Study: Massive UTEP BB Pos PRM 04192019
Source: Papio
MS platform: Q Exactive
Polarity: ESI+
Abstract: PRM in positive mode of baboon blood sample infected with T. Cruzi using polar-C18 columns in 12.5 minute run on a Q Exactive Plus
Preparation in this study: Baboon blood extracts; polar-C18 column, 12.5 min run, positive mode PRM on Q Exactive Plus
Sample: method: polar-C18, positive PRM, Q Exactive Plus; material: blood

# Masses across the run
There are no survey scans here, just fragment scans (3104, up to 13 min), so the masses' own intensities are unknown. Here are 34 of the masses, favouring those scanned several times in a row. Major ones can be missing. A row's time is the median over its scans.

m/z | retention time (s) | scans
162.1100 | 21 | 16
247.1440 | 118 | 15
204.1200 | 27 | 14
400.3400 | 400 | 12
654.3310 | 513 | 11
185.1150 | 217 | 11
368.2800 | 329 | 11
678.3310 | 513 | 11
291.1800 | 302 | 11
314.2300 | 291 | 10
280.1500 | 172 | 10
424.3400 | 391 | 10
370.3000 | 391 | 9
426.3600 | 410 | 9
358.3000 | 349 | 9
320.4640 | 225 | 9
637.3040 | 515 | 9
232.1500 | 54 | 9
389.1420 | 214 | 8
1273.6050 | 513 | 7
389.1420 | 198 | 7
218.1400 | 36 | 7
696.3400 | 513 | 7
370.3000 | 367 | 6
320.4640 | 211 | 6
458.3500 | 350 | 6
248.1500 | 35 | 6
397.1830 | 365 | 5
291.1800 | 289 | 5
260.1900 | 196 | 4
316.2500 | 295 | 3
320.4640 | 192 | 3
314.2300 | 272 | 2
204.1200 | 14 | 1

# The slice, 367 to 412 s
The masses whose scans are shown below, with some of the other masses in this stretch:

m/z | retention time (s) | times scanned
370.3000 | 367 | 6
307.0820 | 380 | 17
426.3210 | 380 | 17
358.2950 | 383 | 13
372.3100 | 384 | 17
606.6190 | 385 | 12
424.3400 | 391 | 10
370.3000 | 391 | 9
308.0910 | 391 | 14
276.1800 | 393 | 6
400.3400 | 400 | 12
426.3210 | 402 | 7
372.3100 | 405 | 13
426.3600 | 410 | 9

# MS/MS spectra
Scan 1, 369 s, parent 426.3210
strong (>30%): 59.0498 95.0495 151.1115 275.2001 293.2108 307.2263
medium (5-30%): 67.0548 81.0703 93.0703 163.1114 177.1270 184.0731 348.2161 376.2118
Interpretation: Likely formula C24H40O5 ([M+NH4]+, ion C24H44NO5+). Likely class: Fatty Acyls.
Fragment ions:
- 59.0498 = C3H7O+
- 67.0548 = C5H7+
- 81.0703 = C6H9+
- 93.0703 = C7H9+
- 95.0495 = C6H7O+
- 151.1115 = C10H15O+
- 163.1114 = C11H15O+
- 177.1270 = C12H17O+
- 293.2108 = C18H29O3+
- 307.2263 = C19H31O3+

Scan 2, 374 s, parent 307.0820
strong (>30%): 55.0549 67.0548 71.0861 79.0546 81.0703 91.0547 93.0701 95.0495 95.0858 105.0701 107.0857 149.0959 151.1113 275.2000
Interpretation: Low-mass fragments fit 107.0857 C8H11+, 105.0701 C8H9+, 95.0858 C7H11+, 93.0701 C7H9+, 91.0547 C7H7+, 81.0703 C6H9+, 79.0546 C6H7+, 71.0861 C5H11+, 67.0548 C5H7+, 55.0549 C4H7+. Possible markers: 91.0547 (benzyl or tropylium).

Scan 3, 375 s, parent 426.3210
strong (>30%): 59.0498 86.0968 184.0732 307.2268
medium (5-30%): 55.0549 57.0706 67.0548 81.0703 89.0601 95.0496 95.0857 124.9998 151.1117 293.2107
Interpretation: Low-mass fragments fit 95.0857 C7H11+, 89.0601 C4H9O2+, 86.0968 C5H12N+, 81.0703 C6H9+, 67.0548 C5H7+, 59.0498 C3H7O+, 57.0706 C4H9+, 55.0549 C4H7+. Possible markers: 89.0601 (polyethylene glycol unit).

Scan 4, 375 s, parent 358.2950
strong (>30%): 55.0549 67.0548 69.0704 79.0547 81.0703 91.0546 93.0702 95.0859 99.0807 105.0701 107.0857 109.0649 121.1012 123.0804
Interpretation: The ion is C20H40NO4+.
Fragment ions:
- 55.0549 = C4H7+
- 67.0548 = C5H7+
- 69.0704 = C5H9+
- 79.0547 = C6H7+
- 81.0703 = C6H9+
- 91.0546 = C7H7+
- 93.0702 = C7H9+
- 95.0859 = C7H11+
- 99.0807 = C6H11O+
- 105.0701 = C8H9+
- 107.0857 = C8H11+
- 109.0649 = C7H9O+
- 121.1012 = C9H13+
- 123.0804 = C8H11O+

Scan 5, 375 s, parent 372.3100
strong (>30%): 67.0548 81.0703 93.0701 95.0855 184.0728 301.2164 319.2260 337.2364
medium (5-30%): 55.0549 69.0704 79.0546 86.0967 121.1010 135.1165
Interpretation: Low-mass fragments fit 93.0701 C7H9+, 86.0967 C5H12N+, 81.0703 C6H9+, 79.0546 C6H7+, 69.0704 C5H9+, 67.0548 C5H7+, 55.0549 C4H7+.

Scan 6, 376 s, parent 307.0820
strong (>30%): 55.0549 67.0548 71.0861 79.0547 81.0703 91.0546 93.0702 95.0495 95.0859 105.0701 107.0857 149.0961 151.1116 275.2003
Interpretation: Low-mass fragments fit 107.0857 C8H11+, 105.0701 C8H9+, 95.0859 C7H11+, 93.0702 C7H9+, 91.0546 C7H7+, 81.0703 C6H9+, 79.0547 C6H7+, 71.0861 C5H11+, 67.0548 C5H7+, 55.0549 C4H7+. Possible markers: 91.0546 (benzyl or tropylium).

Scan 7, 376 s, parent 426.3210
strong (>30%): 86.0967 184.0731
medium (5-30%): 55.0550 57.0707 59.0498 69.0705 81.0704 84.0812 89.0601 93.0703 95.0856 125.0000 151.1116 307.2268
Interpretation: Low-mass fragments fit 95.0856 C7H11+, 93.0703 C7H9+, 89.0601 C4H9O2+, 86.0967 C5H12N+, 84.0812 C5H10N+, 81.0704 C6H9+, 69.0705 C5H9+, 59.0498 C3H7O+, 57.0707 C4H9+, 55.0550 C4H7+.

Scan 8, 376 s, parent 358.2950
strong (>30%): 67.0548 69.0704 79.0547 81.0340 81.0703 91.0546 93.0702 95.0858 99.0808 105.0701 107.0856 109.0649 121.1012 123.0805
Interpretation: The ion is C20H40NO4+.
Fragment ions:
- 67.0548 = C5H7+
- 69.0704 = C5H9+
- 79.0547 = C6H7+
- 81.0340 = C5H5O+
- 81.0703 = C6H9+
- 91.0546 = C7H7+
- 93.0702 = C7H9+
- 95.0858 = C7H11+
- 99.0808 = C6H11O+
- 105.0701 = C8H9+
- 107.0856 = C8H11+
- 109.0649 = C7H9O+
- 121.1012 = C9H13+
- 123.0805 = C8H11O+

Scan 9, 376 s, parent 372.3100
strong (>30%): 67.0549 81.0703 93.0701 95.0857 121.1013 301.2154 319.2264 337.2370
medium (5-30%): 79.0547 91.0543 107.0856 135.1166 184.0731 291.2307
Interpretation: Tentative composition C21H42NO4+. Likely class: Fatty Acyls. A better scan would help confirm this.
Fragment ions:
- 67.0549 = C5H7+
- 79.0547 = C6H7+
- 81.0703 = C6H9+
- 91.0543 = C7H7+
- 93.0701 = C7H9+
- 95.0857 = C7H11+
- 107.0856 = C8H11+
- 121.1013 = C9H13+
- 135.1166 = C10H15+
- 291.2307 = C19H31O2+

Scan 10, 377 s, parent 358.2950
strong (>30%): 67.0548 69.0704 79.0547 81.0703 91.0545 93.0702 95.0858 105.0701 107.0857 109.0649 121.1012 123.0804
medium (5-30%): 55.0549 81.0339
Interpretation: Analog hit: 14-hydroxy-14-(hydroxymethyl)-5,9-dimethyltetracyclo[11.2.1.0,.0,]hexadecane-5-carboxylic acid | CC1(C(=O)O)CCCC2(C)C3CCC4CC3(CCC12)CC4(O)CO | [M+NH4]+ | delta +4.0313 | +H4. (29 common, 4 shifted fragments) That gives C20H36O4 ([M+NH4]+). Suggests four more hydrogens. Treat the relationship as a lead only.
Fragment ions:
- 55.0549 = C4H7+
- 67.0548 = C5H7+
- 69.0704 = C5H9+
- 79.0547 = C6H7+
- 81.0703 = C6H9+
- 91.0545 = C7H7+
- 93.0702 = C7H9+
- 95.0858 = C7H11+
- 105.0701 = C8H9+
- 107.0857 = C8H11+
- 109.0649 = C7H9O+
- 121.1012 = C9H13+
- 123.0804 = C8H11O+

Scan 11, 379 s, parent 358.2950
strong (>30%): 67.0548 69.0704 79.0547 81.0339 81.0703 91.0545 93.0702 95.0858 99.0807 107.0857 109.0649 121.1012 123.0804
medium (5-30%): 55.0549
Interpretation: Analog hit: 14-hydroxy-14-(hydroxymethyl)-5,9-dimethyltetracyclo[11.2.1.0,.0,]hexadecane-5-carboxylic acid | CC1(C(=O)O)CCCC2(C)C3CCC4CC3(CCC12)CC4(O)CO | [M+NH4]+ | delta +4.0313 | +H4. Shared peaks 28, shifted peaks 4. So [M+NH4]+ of C20H36O4. The link is tentative.
Fragment ions:
- 55.0549 = C4H7+
- 67.0548 = C5H7+
- 69.0704 = C5H9+
- 79.0547 = C6H7+
- 81.0703 = C6H9+
- 91.0545 = C7H7+
- 93.0702 = C7H9+
- 95.0858 = C7H11+
- 99.0807 = C6H11O+
- 107.0857 = C8H11+
- 109.0649 = C7H9O+
- 121.1012 = C9H13+
- 123.0804 = C8H11O+

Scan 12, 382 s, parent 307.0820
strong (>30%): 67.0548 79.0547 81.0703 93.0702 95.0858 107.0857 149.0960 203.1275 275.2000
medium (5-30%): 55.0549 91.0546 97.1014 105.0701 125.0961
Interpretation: Low-mass fragments fit 107.0857 C8H11+, 105.0701 C8H9+, 97.1014 C7H13+, 95.0858 C7H11+, 93.0702 C7H9+, 91.0546 C7H7+, 81.0703 C6H9+, 79.0547 C6H7+, 67.0548 C5H7+, 55.0549 C4H7+. Possible markers: 91.0546 (benzyl or tropylium).

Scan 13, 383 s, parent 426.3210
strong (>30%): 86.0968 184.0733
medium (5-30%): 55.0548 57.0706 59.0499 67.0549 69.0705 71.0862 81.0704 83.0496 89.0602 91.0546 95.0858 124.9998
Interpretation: Low-mass fragments fit 95.0858 C7H11+, 91.0546 C7H7+, 89.0602 C4H9O2+, 86.0968 C5H12N+, 81.0704 C6H9+, 71.0862 C5H11+, 69.0705 C5H9+, 67.0549 C5H7+, 59.0499 C3H7O+, 57.0706 C4H9+, 55.0548 C4H7+.

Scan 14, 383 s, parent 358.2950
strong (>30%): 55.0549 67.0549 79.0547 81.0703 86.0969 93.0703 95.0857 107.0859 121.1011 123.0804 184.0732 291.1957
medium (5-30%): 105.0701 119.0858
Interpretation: Candidate ion formulas, none certain: C20H40NO4+, score 0.66. Assuming C20H40NO4+: fragments: 123.0804 C8H11O+, 121.1011 C9H13+, 119.0858 C9H11+, 107.0859 C8H11+, 105.0701 C8H9+, 95.0857 C7H11+, 93.0703 C7H9+, 86.0969 C5H12N+, 81.0703 C6H9+, 79.0547 C6H7+, 67.0549 C5H7+, 55.0549 C4H7+.

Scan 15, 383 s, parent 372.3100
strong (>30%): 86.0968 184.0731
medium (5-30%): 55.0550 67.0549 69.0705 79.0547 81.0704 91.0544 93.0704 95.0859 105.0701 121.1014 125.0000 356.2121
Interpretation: Low-mass fragments fit 121.1014 C9H13+, 105.0701 C8H9+, 95.0859 C7H11+, 93.0704 C7H9+, 91.0544 C7H7+, 86.0968 C5H12N+, 81.0704 C6H9+, 79.0547 C6H7+, 69.0705 C5H9+, 67.0549 C5H7+, 55.0550 C4H7+.

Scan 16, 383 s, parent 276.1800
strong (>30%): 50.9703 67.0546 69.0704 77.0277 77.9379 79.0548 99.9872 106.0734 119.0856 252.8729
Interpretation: Tentative composition C13H26NO5+. A better scan would help confirm this.

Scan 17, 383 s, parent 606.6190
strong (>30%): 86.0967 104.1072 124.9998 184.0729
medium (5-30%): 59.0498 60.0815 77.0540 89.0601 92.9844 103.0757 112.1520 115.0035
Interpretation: Low-mass fragments fit 115.0035 C4H3O4+, 104.1072 C5H14NO+, 89.0601 C4H9O2+, 86.0967 C5H12N+, 60.0815 C3H10N+, 59.0498 C3H7O+. Possible markers: 104.1072 (choline).

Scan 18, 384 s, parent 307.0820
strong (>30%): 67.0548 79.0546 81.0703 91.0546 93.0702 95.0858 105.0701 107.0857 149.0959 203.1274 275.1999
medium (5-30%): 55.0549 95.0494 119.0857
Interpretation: Low-mass fragments fit 119.0857 C9H11+, 107.0857 C8H11+, 105.0701 C8H9+, 95.0858 C7H11+, 93.0702 C7H9+, 91.0546 C7H7+, 81.0703 C6H9+, 79.0546 C6H7+, 67.0548 C5H7+, 55.0549 C4H7+. Possible markers: 91.0546 (benzyl or tropylium).

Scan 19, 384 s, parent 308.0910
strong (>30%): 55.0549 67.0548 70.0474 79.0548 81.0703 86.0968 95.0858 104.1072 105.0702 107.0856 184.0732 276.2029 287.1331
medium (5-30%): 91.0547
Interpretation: Low-mass fragments fit 107.0856 C8H11+, 105.0702 C8H9+, 104.1072 C5H14NO+, 95.0858 C7H11+, 91.0547 C7H7+, 86.0968 C5H12N+, 81.0703 C6H9+, 79.0548 C6H7+, 67.0548 C5H7+, 55.0549 C4H7+. Possible markers: 104.1072 (choline), 91.0547 (benzyl or tropylium).

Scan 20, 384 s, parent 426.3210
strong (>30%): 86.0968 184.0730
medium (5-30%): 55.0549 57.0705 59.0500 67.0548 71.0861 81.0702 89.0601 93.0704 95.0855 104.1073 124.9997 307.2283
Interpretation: Low-mass fragments fit 104.1073 C5H14NO+, 93.0704 C7H9+, 89.0601 C4H9O2+, 86.0968 C5H12N+, 81.0702 C6H9+, 71.0861 C5H11+, 67.0548 C5H7+, 59.0500 C3H7O+, 57.0705 C4H9+, 55.0549 C4H7+. Possible markers: 89.0601 (polyethylene glycol unit).

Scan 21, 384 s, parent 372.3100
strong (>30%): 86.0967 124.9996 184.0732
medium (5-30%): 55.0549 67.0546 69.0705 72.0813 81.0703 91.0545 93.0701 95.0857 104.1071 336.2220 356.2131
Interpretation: Low-mass fragments fit 104.1071 C5H14NO+, 95.0857 C7H11+, 93.0701 C7H9+, 91.0545 C7H7+, 86.0967 C5H12N+, 81.0703 C6H9+, 72.0813 C4H10N+, 69.0705 C5H9+, 67.0546 C5H7+, 55.0549 C4H7+.

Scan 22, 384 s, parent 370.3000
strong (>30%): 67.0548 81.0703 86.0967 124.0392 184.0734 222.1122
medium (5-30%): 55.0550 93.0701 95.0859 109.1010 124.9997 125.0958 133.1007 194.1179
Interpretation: Low-mass fragments fit 95.0859 C7H11+, 93.0701 C7H9+, 86.0967 C5H12N+, 81.0703 C6H9+, 67.0548 C5H7+, 55.0550 C4H7+.

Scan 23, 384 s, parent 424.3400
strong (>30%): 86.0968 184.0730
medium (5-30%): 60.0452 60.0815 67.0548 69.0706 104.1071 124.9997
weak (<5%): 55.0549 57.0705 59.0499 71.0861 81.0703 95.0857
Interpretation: Low-mass fragments fit 104.1071 C5H14NO+, 86.0968 C5H12N+, 69.0706 C5H9+, 67.0548 C5H7+, 60.0815 C3H10N+, 60.0452 C2H6NO+. Possible markers: 104.1071 (choline).

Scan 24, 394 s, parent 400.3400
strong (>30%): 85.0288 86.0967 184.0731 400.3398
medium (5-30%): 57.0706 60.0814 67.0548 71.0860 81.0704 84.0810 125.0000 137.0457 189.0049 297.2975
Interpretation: Fragments are those of a acylcarnitine. Mass fits CAR 16:0, C23H45NO4, as [M+H]+. The spectrum gives chain length, not branching or attachment site.
Fragment ions:
- 57.0706 = C4H9+
- 60.0814 = C3H10N+
- 67.0548 = C5H7+
- 71.0860 = C5H11+
- 81.0704 = C6H9+
- 84.0810 = C5H10N+
- 85.0288 = C4H5O2+
- 86.0967 = C5H12N+
- 400.3398 = C23H46NO4+ (precursor)

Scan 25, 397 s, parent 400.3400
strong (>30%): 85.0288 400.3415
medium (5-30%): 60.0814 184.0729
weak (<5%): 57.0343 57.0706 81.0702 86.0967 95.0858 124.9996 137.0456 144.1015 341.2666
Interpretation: The ion is C23H46NO4+. Likely class: Fatty Acyls.
Fragment ions:
- 60.0814 = C3H10N+
- 85.0288 = C4H5O2+
- 86.0967 = C5H12N+
- 341.2666 = C20H37O4+ loss of C3H9N
- 400.3415 = C23H46NO4+ (precursor)

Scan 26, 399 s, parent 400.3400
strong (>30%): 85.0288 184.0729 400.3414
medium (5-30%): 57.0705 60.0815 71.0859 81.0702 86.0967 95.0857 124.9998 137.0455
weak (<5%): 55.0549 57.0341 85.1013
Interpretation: Level 3: CAR 16:0 | C23H45NO4 | [M+H]+.
Fragment ions:
- 57.0705 = C4H9+
- 60.0815 = C3H10N+
- 71.0859 = C5H11+
- 81.0702 = C6H9+
- 85.0288 = C4H5O2+
- 86.0967 = C5H12N+
- 95.0857 = C7H11+
- 400.3414 = C23H46NO4+ (precursor)

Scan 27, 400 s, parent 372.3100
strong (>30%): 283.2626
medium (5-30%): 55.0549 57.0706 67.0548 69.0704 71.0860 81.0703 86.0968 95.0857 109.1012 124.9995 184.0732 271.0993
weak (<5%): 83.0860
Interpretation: The ion is C21H42NO4+.
Fragment ions:
- 55.0549 = C4H7+
- 57.0706 = C4H9+
- 67.0548 = C5H7+
- 69.0704 = C5H9+
- 71.0860 = C5H11+
- 81.0703 = C6H9+
- 86.0968 = C5H12N+
- 95.0857 = C7H11+
- 109.1012 = C8H13+
- 283.2626 = C18H35O2+ loss of C3H7NO2

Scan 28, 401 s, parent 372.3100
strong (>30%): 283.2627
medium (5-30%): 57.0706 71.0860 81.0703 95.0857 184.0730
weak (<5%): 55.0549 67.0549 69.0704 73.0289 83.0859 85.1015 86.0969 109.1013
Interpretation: The ion is C21H42NO4+.
Fragment ions:
- 57.0706 = C4H9+
- 67.0549 = C5H7+
- 71.0860 = C5H11+
- 81.0703 = C6H9+
- 86.0969 = C5H12N+
- 95.0857 = C7H11+
- 283.2627 = C18H35O2+ loss of C3H7NO2

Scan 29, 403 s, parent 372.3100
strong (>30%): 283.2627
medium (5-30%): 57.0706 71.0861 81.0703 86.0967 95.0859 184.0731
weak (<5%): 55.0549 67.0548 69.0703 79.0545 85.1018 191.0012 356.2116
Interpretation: The ion is C21H42NO4+.
Fragment ions:
- 57.0706 = C4H9+
- 67.0548 = C5H7+
- 69.0703 = C5H9+
- 71.0861 = C5H11+
- 81.0703 = C6H9+
- 86.0967 = C5H12N+
- 95.0859 = C7H11+
- 283.2627 = C18H35O2+ loss of C3H7NO2

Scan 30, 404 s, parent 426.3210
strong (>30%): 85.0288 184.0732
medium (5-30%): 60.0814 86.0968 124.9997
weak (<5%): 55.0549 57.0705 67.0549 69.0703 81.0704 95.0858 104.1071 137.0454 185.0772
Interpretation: Fragments are those of a acylcarnitine. Mass fits CAR 17:2;O, C24H43NO5, as [M+H]+.
Fragment ions:
- 60.0814 = C3H10N+
- 85.0288 = C4H5O2+
- 86.0968 = C5H12N+
- 104.1071 = C5H14NO+
- 137.0454 = C4H9O5+

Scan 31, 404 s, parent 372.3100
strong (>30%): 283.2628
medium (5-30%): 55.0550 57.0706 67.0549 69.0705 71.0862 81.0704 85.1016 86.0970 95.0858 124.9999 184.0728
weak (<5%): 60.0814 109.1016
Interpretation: The ion is C21H42NO4+.
Fragment ions:
- 55.0550 = C4H7+
- 57.0706 = C4H9+
- 67.0549 = C5H7+
- 69.0705 = C5H9+
- 71.0862 = C5H11+
- 81.0704 = C6H9+
- 85.1016 = C6H13+
- 86.0970 = C5H12N+
- 95.0858 = C7H11+
- 283.2628 = C18H35O2+ loss of C3H7NO2

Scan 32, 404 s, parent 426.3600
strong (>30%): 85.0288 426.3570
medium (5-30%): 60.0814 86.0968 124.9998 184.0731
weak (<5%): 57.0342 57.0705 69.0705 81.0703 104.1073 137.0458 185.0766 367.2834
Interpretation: acylcarnitine; CAR 18:1; C25H47NO4; [M+H]+.
Fragment ions:
- 60.0814 = C3H10N+
- 85.0288 = C4H5O2+
- 86.0968 = C5H12N+
- 426.3570 = C25H48NO4+ (precursor)

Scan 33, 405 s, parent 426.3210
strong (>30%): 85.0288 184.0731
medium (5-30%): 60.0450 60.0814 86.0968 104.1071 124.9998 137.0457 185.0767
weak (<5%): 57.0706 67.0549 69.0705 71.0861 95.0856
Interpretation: Lipid: CAR 17:2;O (C24H43NO5, [M+H]+).
Fragment ions:
- 57.0706 = C4H9+
- 60.0450 = C2H6NO+
- 60.0814 = C3H10N+
- 67.0549 = C5H7+
- 69.0705 = C5H9+
- 71.0861 = C5H11+
- 85.0288 = C4H5O2+
- 86.0968 = C5H12N+
- 95.0856 = C7H11+
- 104.1071 = C5H14NO+
- 137.0457 = C4H9O5+

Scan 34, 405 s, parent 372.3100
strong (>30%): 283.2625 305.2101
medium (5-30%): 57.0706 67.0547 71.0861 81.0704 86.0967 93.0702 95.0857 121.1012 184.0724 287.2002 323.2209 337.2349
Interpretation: The ion is C21H42NO4+.
Fragment ions:
- 57.0706 = C4H9+
- 67.0547 = C5H7+
- 71.0861 = C5H11+
- 81.0704 = C6H9+
- 86.0967 = C5H12N+
- 93.0702 = C7H9+
- 95.0857 = C7H11+
- 121.1012 = C9H13+
- 283.2625 = C18H35O2+ loss of C3H7NO2

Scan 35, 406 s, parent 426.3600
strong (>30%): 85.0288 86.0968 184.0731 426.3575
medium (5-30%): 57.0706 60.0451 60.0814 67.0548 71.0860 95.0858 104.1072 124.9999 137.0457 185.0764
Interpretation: Lipid: CAR 18:1 (C25H47NO4, [M+H]+). Double-bond position and branching are not determined.
Fragment ions:
- 57.0706 = C4H9+
- 60.0451 = C2H6NO+
- 60.0814 = C3H10N+
- 67.0548 = C5H7+
- 71.0860 = C5H11+
- 85.0288 = C4H5O2+
- 86.0968 = C5H12N+
- 95.0858 = C7H11+
- 104.1072 = C5H14NO+
- 426.3575 = C25H48NO4+ (precursor)

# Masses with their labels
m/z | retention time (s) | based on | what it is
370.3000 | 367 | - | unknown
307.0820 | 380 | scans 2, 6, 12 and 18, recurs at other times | unknown (perhaps background, or a peak's tail)
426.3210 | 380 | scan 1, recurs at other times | probably C24H40O5 [M+NH4]+ (perhaps background, or a peak's tail)
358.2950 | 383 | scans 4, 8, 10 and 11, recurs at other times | probably C20H36O4 [M+NH4]+ (perhaps background, or a peak's tail)
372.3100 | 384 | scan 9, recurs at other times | tentatively C21H42NO4+ (perhaps background, or a peak's tail)
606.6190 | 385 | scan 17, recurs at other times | unknown (perhaps background, or a peak's tail)
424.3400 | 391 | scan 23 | unknown
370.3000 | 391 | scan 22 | unknown
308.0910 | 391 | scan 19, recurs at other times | unknown (perhaps background, or a peak's tail)
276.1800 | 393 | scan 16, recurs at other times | tentatively C13H26NO5+ (perhaps background, or a peak's tail)
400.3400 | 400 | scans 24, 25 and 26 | CAR 16:0, C23H45NO4 [M+H]+
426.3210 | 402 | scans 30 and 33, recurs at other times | CAR 17:2;O, C24H43NO5 [M+H]+ (perhaps background, or a peak's tail)
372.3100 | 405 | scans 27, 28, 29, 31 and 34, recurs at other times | C21H42NO4+ (perhaps background, or a peak's tail)
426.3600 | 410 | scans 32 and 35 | CAR 18:1, C25H47NO4 [M+H]+